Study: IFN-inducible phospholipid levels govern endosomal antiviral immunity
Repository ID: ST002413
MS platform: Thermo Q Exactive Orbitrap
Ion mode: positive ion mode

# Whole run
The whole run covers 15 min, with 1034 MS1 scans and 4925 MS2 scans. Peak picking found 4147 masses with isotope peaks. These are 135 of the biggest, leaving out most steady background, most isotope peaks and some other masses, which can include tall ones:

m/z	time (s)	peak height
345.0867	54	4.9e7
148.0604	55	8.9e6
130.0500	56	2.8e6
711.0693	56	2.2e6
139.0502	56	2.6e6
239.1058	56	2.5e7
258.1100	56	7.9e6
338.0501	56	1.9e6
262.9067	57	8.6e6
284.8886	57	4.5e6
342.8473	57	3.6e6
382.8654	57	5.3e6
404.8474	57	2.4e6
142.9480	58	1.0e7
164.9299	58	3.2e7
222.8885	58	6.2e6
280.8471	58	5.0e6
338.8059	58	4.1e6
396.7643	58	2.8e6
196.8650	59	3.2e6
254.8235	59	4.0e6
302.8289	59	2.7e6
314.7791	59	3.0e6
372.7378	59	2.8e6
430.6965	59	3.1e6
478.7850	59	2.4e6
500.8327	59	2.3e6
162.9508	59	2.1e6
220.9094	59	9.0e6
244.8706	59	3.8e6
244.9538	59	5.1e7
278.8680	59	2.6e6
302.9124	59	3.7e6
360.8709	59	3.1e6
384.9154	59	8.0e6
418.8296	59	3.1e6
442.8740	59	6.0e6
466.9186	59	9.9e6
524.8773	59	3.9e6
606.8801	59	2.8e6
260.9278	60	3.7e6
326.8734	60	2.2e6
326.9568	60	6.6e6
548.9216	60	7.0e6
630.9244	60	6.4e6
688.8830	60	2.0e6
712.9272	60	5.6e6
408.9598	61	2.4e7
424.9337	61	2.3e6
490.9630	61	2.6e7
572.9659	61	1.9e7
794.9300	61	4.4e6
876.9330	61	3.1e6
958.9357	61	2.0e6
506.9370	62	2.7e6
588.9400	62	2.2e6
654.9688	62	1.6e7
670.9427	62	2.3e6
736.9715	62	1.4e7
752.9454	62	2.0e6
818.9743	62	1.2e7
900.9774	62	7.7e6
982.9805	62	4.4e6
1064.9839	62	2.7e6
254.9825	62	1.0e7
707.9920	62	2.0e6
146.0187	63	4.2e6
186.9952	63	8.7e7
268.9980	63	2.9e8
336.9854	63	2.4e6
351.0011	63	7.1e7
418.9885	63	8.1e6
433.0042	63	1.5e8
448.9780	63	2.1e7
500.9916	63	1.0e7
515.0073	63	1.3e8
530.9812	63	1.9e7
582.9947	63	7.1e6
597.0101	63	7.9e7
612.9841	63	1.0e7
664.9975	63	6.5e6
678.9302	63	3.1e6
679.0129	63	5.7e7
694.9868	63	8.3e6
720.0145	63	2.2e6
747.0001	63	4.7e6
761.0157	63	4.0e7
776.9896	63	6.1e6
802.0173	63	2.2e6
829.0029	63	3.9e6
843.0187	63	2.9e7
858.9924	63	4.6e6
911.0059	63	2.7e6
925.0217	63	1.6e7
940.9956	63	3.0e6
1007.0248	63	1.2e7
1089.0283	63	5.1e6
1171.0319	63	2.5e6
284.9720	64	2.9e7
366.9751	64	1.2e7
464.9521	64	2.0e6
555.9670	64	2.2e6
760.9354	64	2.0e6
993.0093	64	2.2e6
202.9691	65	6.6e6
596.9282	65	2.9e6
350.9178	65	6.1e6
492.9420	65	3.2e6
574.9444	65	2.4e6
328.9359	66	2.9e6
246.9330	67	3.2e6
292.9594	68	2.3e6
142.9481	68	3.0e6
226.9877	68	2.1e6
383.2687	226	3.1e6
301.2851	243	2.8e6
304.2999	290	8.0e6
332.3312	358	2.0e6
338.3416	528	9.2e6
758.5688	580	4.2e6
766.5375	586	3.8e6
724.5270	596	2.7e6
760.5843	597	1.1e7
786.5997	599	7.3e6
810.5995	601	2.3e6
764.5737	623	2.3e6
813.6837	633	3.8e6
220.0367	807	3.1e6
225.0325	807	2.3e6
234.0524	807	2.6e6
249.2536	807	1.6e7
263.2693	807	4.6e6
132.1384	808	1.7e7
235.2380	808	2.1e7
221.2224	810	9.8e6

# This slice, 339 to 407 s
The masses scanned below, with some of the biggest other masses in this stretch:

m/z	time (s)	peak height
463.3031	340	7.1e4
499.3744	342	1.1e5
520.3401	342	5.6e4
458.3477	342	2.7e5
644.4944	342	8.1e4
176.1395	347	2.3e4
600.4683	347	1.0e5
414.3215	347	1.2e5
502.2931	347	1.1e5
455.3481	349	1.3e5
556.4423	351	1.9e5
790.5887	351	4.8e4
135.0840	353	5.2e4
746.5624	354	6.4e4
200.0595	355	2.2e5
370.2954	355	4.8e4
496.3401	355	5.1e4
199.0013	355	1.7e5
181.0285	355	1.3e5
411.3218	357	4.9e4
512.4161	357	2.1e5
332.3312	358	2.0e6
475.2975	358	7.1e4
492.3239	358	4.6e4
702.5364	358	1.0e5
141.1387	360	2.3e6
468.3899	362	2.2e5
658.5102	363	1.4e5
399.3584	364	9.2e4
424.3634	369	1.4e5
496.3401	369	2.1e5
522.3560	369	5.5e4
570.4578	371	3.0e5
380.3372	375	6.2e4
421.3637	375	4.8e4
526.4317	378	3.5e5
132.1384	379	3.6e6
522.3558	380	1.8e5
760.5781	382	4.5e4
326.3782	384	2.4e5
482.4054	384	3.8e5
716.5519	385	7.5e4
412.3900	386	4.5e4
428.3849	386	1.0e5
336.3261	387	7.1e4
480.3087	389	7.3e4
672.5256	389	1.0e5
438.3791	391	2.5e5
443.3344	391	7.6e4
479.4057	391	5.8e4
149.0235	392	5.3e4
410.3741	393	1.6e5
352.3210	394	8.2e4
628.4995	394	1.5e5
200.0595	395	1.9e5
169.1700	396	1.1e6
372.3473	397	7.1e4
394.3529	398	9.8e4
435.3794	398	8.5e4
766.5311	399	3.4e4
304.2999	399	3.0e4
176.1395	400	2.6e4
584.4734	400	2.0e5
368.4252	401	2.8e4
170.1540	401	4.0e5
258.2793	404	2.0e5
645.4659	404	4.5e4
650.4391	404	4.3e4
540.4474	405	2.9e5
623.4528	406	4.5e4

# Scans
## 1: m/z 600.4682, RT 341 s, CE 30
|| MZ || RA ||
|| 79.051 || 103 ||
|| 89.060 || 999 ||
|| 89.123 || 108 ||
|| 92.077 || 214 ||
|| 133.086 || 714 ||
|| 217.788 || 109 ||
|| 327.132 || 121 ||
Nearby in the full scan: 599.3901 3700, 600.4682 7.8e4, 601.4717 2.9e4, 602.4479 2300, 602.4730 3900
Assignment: [M+NH4]+ of C30H62O10: Polidocanol, CCCCCCCCCCCCOCCOCCOCCOCCOCCOCCOCCOCCOCCO, or an isomer much like it. Estimated probability 0.98. Class: Organooxygen compounds.
Peak formulas, by exact mass:
133.086 C6H13O3+
89.060 C4H9O2+
Candidates for C30H62O10 [M+NH4]+, with the chance of each:
Polidocanol, CCCCCCCCCCCCOCCOCCOCCOCCOCCOCCOCCOCCOCCO, p=0.30
none of these, p=0.70

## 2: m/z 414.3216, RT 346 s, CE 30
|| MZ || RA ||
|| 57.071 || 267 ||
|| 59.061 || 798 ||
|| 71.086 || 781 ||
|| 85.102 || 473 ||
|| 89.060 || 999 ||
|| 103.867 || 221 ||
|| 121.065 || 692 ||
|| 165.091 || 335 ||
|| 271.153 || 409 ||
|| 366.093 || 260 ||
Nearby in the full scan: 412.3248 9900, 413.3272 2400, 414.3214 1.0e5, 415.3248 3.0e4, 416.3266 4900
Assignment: C23H44NO5+; most likely C23H40O5 as [M+NH4]+. No structure assigned. Estimated probability 0.97.
Peak formulas, by exact mass:
165.091 C10H13O2+
121.065 C8H9O+
85.102 C6H13+
71.086 C5H11+
57.071 C4H9+

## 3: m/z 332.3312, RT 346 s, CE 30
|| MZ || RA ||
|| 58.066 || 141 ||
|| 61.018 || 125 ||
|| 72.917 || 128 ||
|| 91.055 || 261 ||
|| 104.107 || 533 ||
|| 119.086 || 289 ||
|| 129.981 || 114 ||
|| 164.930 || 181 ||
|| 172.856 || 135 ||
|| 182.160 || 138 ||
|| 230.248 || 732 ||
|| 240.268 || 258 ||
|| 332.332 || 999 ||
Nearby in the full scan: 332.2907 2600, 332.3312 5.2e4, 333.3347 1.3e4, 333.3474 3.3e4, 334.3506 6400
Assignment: Composition C23H42N+; not identified further. Some main peaks are unassigned, so the spectrum may be mixed.

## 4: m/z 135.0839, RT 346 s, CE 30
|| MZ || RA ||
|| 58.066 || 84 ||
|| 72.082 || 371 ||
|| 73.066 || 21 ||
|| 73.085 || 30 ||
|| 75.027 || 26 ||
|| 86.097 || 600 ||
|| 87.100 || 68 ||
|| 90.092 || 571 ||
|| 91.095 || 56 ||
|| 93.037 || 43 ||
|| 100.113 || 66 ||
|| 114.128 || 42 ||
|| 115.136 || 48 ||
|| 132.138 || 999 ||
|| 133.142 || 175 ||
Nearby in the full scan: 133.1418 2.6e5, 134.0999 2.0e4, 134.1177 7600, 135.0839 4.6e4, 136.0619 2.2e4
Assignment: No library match. No confident formula.

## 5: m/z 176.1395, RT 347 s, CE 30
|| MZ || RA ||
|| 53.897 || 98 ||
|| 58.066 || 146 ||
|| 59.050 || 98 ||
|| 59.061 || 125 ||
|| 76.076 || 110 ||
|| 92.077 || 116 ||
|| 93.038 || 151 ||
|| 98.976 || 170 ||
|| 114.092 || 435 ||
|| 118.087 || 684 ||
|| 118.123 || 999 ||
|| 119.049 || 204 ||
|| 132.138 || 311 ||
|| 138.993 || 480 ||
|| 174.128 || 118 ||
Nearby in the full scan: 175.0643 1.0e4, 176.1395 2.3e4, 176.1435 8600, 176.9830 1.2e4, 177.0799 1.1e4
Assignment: Best ion formula, uncertain: C7H18N3O2+. The call may need more than this one scan. Estimated probability 0.62. The spectrum may be mixed.
Peak formulas, by exact mass:
118.123 C6H16NO+ (loss of CH2N2O)
118.087 C5H12NO2+ (loss of C2H6N2)
114.092 C6H12NO+ (loss of CH6N2O)
76.076 C3H10NO+ (loss of C4H8N2O)
59.061 C2H7N2+ (loss of C5H11NO2)
59.050 C3H7O+ (loss of C4H11N3O)
58.066 C3H8N+ (loss of C4H10N2O2)

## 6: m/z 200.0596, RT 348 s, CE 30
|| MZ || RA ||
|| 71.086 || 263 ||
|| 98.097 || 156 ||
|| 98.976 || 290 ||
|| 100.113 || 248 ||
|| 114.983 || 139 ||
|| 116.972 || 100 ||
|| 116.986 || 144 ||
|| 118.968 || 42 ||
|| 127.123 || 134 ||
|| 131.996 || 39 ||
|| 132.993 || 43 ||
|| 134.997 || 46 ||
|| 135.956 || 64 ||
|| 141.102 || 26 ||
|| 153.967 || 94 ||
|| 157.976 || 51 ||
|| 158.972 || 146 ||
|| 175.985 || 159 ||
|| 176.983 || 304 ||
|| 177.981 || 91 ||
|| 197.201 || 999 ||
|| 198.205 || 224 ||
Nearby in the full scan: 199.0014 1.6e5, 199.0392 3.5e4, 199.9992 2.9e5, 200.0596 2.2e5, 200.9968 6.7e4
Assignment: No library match. No confident formula. The spectrum may be mixed.

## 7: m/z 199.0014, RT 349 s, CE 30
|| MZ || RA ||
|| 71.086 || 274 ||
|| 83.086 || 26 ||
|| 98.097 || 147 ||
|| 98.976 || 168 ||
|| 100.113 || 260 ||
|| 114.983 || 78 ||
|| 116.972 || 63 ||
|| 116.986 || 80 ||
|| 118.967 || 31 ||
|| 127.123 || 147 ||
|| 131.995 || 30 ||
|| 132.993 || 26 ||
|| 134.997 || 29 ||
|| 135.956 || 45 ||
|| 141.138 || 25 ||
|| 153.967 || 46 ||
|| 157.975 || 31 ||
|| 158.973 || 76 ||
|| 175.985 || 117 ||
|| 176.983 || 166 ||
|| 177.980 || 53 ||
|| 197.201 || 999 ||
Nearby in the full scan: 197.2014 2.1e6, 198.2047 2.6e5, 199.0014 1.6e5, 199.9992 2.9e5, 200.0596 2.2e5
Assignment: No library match. No confident formula. The spectrum may be mixed.

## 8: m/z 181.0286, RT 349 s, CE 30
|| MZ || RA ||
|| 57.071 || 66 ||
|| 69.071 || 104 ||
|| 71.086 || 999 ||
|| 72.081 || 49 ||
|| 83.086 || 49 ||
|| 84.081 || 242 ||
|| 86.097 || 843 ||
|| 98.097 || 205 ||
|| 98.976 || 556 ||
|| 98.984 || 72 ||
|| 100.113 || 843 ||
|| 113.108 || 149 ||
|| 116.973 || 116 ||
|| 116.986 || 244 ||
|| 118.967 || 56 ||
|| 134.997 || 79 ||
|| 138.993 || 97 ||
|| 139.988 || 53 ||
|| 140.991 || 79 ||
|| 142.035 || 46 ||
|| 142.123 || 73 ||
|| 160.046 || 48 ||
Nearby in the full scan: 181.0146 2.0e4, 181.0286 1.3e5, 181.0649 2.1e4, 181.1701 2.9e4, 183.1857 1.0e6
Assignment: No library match. No confident formula.

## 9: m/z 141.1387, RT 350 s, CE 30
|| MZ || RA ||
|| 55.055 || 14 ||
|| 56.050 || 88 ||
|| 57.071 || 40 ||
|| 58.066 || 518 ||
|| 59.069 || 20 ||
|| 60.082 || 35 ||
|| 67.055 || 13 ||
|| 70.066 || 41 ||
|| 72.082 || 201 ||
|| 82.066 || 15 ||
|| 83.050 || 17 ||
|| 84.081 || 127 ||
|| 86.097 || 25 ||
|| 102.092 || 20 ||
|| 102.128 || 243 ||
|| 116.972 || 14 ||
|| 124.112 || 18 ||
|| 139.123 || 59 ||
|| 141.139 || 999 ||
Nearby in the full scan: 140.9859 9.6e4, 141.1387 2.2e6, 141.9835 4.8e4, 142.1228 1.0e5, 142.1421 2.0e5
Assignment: C8H17N2+; most likely C8H16N2 as [M+H]+. No structure assigned. Estimated probability 0.72.
Peak formulas, by exact mass:
141.139 precursor
102.128 C6H16N+ (loss of C2HN)
86.097 C5H12N+ (loss of C3H5N)
84.081 C5H10N+ (loss of C3H7N)
72.082 C4H10N+ (loss of C4H7N)
70.066 C4H8N+ (loss of C4H9N)
60.082 C3H10N+ (loss of C5H7N)
58.066 C3H8N+ (loss of C5H9N)
57.071 C4H9+ (loss of C4H8N2)
56.050 C3H6N+ (loss of C5H11N)

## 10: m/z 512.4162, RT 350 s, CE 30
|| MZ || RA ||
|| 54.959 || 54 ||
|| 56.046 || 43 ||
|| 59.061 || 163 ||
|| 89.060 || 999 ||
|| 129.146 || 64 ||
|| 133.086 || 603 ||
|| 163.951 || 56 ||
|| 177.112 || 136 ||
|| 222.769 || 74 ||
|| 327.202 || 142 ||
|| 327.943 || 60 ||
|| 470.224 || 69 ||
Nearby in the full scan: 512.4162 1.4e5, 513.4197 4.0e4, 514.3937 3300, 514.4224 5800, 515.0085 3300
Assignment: C26H58NO8+; most likely C26H54O8 as [M+NH4]+. No structure assigned. Estimated probability 0.94. Class: Organooxygen compounds.
Peak formulas, by exact mass:
327.202 C14H31O8+ (loss of C12H27N)
177.112 C8H17O4+
133.086 C6H13O3+
89.060 C4H9O2+

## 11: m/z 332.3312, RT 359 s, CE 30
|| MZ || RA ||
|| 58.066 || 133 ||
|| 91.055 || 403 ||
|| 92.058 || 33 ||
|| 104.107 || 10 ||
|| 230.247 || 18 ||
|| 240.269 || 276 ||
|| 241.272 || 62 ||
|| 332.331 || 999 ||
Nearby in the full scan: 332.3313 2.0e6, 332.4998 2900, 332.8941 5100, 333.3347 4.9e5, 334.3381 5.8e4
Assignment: [M]+ of C23H42N: Benzyl-dimethyl-tetradecylammonium, CCCCCCCCCCCCCC[N+](C)(C)Cc1ccccc1, or an isomer much like it. Estimated probability 0.97. Class: Benzene and substituted derivatives.
Peak formulas, by exact mass:
332.331 precursor
91.055 C7H7+
58.066 C3H8N+

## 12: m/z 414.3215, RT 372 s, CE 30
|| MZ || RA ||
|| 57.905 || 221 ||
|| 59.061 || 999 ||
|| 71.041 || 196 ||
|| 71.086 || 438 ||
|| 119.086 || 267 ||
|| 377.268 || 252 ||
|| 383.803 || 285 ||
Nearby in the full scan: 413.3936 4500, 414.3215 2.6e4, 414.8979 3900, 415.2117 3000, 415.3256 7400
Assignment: Composition C23H44NO5+; not identified further. This scan alone may not settle the call. Some main peaks are unassigned, so the spectrum may be mixed.

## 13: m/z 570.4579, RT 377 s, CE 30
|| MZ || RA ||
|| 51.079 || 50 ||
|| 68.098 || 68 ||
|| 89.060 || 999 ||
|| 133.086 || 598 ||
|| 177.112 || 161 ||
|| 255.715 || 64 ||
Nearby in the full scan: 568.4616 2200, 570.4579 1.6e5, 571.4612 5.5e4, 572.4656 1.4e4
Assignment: C29H64NO9+; most likely C29H60O9 as [M+NH4]+. No structure assigned. Estimated probability 0.94. Class: Organooxygen compounds.
Peak formulas, by exact mass:
177.112 C8H17O4+
133.086 C6H13O3+
89.060 C4H9O2+
Candidates for C29H60O9 [M+NH4]+, with the chance of each:
CCCCCCCCCCCC(C)OCCOCCOCCOCCOCCOCCOCCOCCO, p=0.26
CCCCCCCCCCCCCOCCOCCOCCOCCOCCOCCOCCOCCO, p=0.14
CCCCCCCCCCC(CC)OCCOCCOCCOCCOCCOCCOCCOCCO (in silico), p=0.04
CCCCCCC(CCCCCC)OCCOCCOCCOCCOCCOCCOCCOCCO (in silico), p=0.03
none of these, p=0.53

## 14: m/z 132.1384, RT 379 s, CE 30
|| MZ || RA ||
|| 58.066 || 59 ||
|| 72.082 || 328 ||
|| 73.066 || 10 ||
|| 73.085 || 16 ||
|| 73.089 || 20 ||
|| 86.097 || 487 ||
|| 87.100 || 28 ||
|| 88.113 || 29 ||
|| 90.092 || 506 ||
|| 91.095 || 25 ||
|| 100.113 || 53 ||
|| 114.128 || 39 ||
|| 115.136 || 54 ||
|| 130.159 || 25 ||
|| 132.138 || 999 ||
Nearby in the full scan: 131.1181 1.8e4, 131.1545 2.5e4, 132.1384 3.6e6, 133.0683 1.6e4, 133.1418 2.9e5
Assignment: C7H18NO+; most likely C7H17NO as [M+H]+. No structure assigned. Estimated probability 0.79. Class: Organonitrogen compounds.
Peak formulas, by exact mass:
132.138 precursor
114.128 C7H16N+ (loss of H2O)
100.113 C6H14N+ (loss of CH4O)
90.092 C4H12NO+ (loss of C3H6)
88.113 C5H14N+ (loss of C2H4O)
86.097 C5H12N+ (loss of C2H6O)
72.082 C4H10N+ (loss of C3H8O)
58.066 C3H8N+ (loss of C4H10O)
Candidates for C7H17NO [M+H]+, with the chance of each:
N-methyl-N-propylpropan-1-amine oxide, CCC[N+](C)([O-])CCC (in silico), p=0.13
none of these, p=0.87

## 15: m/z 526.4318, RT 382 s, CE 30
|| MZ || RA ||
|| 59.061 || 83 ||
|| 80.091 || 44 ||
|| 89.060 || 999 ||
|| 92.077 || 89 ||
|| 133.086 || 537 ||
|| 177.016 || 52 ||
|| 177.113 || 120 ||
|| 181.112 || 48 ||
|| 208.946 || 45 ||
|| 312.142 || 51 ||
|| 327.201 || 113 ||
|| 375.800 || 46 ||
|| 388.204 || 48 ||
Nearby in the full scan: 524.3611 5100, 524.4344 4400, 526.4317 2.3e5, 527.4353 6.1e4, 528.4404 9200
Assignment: C27H60NO8+; most likely C27H56O8 as [M+NH4]+. No structure assigned. Estimated probability 0.95.
Candidates for C27H56O8 [M+NH4]+, with the chance of each:
CCCCCCCCCCCCCOCCOCCOCCOCCOCCOCCOCCO, p=0.19
CCCCCCCCCCCC(C)OCCOCCOCCOCCOCCOCCOCCO (in silico), p=0.10
none of these, p=0.71

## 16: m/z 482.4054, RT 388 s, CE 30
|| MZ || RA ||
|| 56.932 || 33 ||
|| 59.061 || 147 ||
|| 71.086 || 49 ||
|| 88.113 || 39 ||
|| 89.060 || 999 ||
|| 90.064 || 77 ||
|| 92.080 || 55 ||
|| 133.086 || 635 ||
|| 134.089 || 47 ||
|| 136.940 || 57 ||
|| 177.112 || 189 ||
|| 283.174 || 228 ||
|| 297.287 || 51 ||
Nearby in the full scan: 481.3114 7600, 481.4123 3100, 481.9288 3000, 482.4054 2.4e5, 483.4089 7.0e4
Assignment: C25H56NO7+; most likely C25H52O7 as [M+NH4]+. No structure assigned. Estimated probability 0.91. Class: Organooxygen compounds.
Peak formulas, by exact mass:
71.086 C5H11+
Candidates for C25H52O7 [M+NH4]+, with the chance of each:
CCCCCCCCCCCCCOCCOCCOCCOCCOCCOCCO, p=0.28
CCCCCCCCCCCC(C)OCCOCCOCCOCCOCCOCCO (in silico), p=0.06
none of these, p=0.66

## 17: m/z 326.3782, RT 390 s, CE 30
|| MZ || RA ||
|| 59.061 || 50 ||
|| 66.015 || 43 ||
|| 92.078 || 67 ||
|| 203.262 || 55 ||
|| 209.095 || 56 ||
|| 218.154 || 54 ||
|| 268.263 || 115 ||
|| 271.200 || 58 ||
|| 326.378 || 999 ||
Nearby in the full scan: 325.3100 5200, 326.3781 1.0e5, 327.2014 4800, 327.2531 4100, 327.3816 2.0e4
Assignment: Best ion formula, uncertain: C22H48N+.

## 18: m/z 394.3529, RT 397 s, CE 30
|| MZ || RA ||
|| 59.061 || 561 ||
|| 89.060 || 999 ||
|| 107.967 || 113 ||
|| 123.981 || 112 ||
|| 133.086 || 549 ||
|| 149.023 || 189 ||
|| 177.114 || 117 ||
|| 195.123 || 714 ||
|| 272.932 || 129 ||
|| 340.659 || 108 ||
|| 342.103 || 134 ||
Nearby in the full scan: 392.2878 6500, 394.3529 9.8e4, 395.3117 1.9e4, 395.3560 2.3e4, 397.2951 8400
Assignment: C21H48NO5+; most likely C21H44O5 as [M+NH4]+. No structure assigned. Estimated probability 0.93. Class: Organooxygen compounds.
Peak formulas, by exact mass:
195.123 C8H19O5+ (loss of C13H29N)
Candidates for C21H44O5 [M+NH4]+, with the chance of each:
2-[2-[2-(2-tridecoxyethoxy)ethoxy]ethoxy]ethanol, CCCCCCCCCCCCCOCCOCCOCCOCCO, p=0.31
CCCCCCCCCCCC(C)OCCOCCOCCOCCO (in silico), p=0.03
none of these, p=0.66

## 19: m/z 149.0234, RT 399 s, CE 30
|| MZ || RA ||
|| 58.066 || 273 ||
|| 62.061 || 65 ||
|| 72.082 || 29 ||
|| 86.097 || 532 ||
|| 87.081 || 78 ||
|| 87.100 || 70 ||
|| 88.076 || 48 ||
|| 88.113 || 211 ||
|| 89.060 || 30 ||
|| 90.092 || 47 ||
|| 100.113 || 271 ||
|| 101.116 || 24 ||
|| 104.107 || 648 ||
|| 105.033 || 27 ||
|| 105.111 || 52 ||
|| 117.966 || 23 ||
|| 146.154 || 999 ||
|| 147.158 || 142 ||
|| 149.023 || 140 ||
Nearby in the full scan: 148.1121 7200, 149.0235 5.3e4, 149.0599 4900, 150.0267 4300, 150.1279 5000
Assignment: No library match. No confident formula.

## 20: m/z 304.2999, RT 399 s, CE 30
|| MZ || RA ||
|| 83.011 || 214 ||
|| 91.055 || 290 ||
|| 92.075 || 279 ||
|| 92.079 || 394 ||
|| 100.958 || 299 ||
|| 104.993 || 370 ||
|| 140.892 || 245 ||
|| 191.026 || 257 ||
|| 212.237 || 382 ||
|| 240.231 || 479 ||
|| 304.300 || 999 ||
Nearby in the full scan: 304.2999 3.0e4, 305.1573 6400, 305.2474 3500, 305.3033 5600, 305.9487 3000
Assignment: Composition C21H38N+; not identified further. This scan alone may not settle the call. Some main peaks are unassigned, so the spectrum may be mixed.

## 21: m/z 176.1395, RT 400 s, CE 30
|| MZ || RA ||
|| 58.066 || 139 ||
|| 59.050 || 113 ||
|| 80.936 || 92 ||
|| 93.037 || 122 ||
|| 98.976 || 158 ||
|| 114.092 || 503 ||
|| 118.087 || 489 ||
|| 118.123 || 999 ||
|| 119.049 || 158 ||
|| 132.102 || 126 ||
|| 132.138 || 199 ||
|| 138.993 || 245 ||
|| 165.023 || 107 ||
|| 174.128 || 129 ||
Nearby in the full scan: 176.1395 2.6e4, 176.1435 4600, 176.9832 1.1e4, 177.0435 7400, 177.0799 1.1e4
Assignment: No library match. Formula candidates: C7H18N3O2+, score 0.52. Top candidate: [M+H]+ of C7H17N3O2. Assuming C7H18N3O2+: fragments: 132.102 C6H14NO2+, 118.123 C6H16NO+, 118.087 C5H12NO2+, 114.092 C6H12NO+, 59.050 C3H7O+, 58.066 C3H8N+.

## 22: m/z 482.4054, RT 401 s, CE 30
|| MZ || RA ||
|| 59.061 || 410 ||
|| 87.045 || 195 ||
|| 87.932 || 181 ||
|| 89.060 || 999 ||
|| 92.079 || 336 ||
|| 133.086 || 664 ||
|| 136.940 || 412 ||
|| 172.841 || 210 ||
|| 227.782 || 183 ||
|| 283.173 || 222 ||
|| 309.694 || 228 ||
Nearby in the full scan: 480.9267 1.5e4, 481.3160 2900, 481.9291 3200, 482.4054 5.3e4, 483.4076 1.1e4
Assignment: Best ion formula, uncertain: C25H56NO7+. The call may need more than this one scan.

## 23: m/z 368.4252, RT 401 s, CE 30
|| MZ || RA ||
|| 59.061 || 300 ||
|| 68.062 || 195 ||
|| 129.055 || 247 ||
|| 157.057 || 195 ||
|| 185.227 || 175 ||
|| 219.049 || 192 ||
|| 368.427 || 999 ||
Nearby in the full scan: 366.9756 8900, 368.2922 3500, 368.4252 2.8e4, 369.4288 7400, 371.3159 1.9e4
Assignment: Best ion formula, uncertain: C25H54N+.

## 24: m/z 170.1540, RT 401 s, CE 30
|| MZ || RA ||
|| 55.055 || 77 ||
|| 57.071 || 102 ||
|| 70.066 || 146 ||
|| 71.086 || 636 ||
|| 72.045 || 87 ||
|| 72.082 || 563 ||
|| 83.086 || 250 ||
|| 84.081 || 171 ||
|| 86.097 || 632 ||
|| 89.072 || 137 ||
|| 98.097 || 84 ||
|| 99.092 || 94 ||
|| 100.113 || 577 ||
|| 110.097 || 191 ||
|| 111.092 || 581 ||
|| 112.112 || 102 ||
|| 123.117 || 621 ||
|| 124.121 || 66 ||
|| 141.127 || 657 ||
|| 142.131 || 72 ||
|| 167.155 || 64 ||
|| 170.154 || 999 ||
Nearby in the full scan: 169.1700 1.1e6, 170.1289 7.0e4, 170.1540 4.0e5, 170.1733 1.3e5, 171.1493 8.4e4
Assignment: C10H20NO+; most likely C10H19NO as [M+H]+. No structure assigned. Estimated probability 0.84.
Peak formulas, by exact mass:
170.154 precursor
141.127 C9H17O+ (loss of CH3N)
123.117 C9H15+ (loss of CH5NO)
112.112 C7H14N+ (loss of C3H6O)
110.097 C7H12N+ (loss of C3H8O)
100.113 C6H14N+ (loss of C4H6O)
98.097 C6H12N+ (loss of C4H8O)
86.097 C5H12N+ (loss of C5H8O)
84.081 C5H10N+ (loss of C5H10O)
83.086 C6H11+ (loss of C4H9NO)
72.082 C4H10N+ (loss of C6H10O)
72.045 C3H6NO+ (loss of C7H14)
71.086 C5H11+ (loss of C5H9NO)
70.066 C4H8N+ (loss of C6H12O)
57.071 C4H9+ (loss of C6H11NO)
55.055 C4H7+ (loss of C6H13NO)

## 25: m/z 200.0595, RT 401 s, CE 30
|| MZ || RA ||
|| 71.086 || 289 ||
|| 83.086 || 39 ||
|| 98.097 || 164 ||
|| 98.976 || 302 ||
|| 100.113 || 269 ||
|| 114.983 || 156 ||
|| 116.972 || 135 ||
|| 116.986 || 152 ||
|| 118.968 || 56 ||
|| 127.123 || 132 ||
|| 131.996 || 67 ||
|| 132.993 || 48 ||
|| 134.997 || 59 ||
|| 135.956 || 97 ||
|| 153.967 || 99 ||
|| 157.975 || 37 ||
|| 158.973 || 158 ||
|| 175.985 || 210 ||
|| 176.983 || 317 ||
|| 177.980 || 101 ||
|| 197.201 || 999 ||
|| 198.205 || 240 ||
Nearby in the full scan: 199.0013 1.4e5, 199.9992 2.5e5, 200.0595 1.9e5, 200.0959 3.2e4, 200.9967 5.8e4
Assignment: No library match. No confident formula. The spectrum may be mixed.

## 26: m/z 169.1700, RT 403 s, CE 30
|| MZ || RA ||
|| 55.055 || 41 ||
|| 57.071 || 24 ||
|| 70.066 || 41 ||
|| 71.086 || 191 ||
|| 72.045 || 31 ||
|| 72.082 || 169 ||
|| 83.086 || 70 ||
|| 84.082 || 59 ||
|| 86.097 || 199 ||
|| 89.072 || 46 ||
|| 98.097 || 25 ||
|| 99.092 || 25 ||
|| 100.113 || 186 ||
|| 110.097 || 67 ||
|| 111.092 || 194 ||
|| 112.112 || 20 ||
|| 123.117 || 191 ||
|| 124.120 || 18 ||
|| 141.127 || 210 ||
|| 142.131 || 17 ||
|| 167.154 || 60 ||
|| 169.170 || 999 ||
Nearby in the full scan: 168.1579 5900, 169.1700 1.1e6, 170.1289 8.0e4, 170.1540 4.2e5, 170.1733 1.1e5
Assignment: Best ion formula, uncertain: C10H21N2+. Estimated probability 0.56.
Peak formulas, by exact mass:
169.170 precursor
123.117 C9H15+ (loss of CH6N2)
112.112 C7H14N+ (loss of C3H7N)
111.092 C6H11N2+ (loss of C4H10)
110.097 C7H12N+ (loss of C3H9N)
100.113 C6H14N+ (loss of C4H7N)
99.092 C5H11N2+ (loss of C5H10)
98.097 C6H12N+ (loss of C4H9N)
86.097 C5H12N+ (loss of C5H9N)
84.082 C5H10N+ (loss of C5H11N)
83.086 C6H11+ (loss of C4H10N2)
72.082 C4H10N+ (loss of C6H11N)
71.086 C5H11+ (loss of C5H10N2)
70.066 C4H8N+ (loss of C6H13N)
57.071 C4H9+ (loss of C6H12N2)
55.055 C4H7+ (loss of C6H14N2)

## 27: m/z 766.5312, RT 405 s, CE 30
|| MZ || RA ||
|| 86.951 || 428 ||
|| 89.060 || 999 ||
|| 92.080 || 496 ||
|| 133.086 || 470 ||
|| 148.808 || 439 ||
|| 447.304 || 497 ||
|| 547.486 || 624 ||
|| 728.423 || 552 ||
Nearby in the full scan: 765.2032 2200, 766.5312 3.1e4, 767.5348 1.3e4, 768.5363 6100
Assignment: Best ion formula, uncertain: C39H76NO13+.

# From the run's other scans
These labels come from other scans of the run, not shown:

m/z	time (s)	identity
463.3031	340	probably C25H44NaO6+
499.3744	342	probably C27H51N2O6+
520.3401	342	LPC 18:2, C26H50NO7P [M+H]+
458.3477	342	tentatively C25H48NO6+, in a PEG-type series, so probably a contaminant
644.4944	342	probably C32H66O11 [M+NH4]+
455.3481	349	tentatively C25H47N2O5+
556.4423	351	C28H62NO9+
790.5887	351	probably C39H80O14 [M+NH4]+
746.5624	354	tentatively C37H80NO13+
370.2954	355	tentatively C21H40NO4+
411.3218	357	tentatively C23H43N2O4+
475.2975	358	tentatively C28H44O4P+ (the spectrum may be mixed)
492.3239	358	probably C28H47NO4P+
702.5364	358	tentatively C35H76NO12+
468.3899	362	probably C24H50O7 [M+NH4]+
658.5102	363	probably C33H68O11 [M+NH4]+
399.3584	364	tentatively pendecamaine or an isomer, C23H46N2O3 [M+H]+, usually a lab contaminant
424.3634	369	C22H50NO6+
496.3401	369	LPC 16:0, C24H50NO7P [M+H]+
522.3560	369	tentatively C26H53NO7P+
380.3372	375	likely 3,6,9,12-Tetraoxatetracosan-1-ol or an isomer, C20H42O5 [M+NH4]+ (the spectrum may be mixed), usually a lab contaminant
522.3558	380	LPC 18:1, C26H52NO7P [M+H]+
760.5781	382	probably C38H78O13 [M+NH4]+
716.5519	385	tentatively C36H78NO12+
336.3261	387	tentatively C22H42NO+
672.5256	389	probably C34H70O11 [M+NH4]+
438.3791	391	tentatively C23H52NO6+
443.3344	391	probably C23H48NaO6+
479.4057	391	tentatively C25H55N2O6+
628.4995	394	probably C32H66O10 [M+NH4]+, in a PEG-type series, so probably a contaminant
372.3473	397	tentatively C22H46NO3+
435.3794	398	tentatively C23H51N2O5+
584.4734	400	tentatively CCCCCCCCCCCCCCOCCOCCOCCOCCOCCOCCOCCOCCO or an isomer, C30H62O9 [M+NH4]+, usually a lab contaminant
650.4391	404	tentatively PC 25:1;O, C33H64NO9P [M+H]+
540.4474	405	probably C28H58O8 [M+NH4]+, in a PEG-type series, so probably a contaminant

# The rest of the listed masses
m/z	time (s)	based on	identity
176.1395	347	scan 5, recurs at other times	tentatively C7H18N3O2+ (the spectrum may be mixed) (perhaps background, or a peak's tail)
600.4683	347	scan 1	Polidocanol or an isomer, C30H62O10 [M+NH4]+, usually a lab contaminant
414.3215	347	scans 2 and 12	probably C23H40O5 [M+NH4]+, in a PEG-type series, so probably a contaminant
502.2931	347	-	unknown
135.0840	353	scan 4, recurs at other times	unknown (perhaps background, or a peak's tail)
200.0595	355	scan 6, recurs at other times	unknown (perhaps background, or a peak's tail)
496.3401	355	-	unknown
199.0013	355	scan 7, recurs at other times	unknown (perhaps background, or a peak's tail)
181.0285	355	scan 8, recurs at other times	unknown (perhaps background, or a peak's tail)
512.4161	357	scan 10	probably C26H54O8 [M+NH4]+
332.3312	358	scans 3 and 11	Benzyl-dimethyl-tetradecylammonium or an isomer, C23H42N [M]+, usually a lab contaminant
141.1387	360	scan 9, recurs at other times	probably C8H16N2 [M+H]+ (perhaps background, or a peak's tail)
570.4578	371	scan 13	probably C29H60O9 [M+NH4]+
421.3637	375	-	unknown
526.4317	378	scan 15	probably C27H56O8 [M+NH4]+
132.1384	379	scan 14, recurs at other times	probably C7H17NO [M+H]+ (perhaps background, or a peak's tail)
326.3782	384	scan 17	tentatively C22H48N+
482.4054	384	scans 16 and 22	probably C25H52O7 [M+NH4]+
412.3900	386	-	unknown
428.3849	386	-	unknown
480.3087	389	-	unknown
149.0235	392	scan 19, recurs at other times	unknown (perhaps background, or a peak's tail)
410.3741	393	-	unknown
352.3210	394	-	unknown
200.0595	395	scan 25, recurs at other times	unknown (perhaps background, or a peak's tail)
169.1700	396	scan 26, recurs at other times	tentatively C10H21N2+ (perhaps background, or a peak's tail)
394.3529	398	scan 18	probably C21H44O5 [M+NH4]+
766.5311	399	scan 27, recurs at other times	tentatively C39H76NO13+ (perhaps background, or a peak's tail)
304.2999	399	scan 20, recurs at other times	probably C21H38N+ (the spectrum may be mixed) (perhaps background, or a peak's tail)
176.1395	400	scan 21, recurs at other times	unknown (perhaps background, or a peak's tail)
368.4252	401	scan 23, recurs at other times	tentatively C25H54N+ (perhaps background, or a peak's tail)
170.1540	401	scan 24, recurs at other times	probably C10H19NO [M+H]+ (perhaps background, or a peak's tail)
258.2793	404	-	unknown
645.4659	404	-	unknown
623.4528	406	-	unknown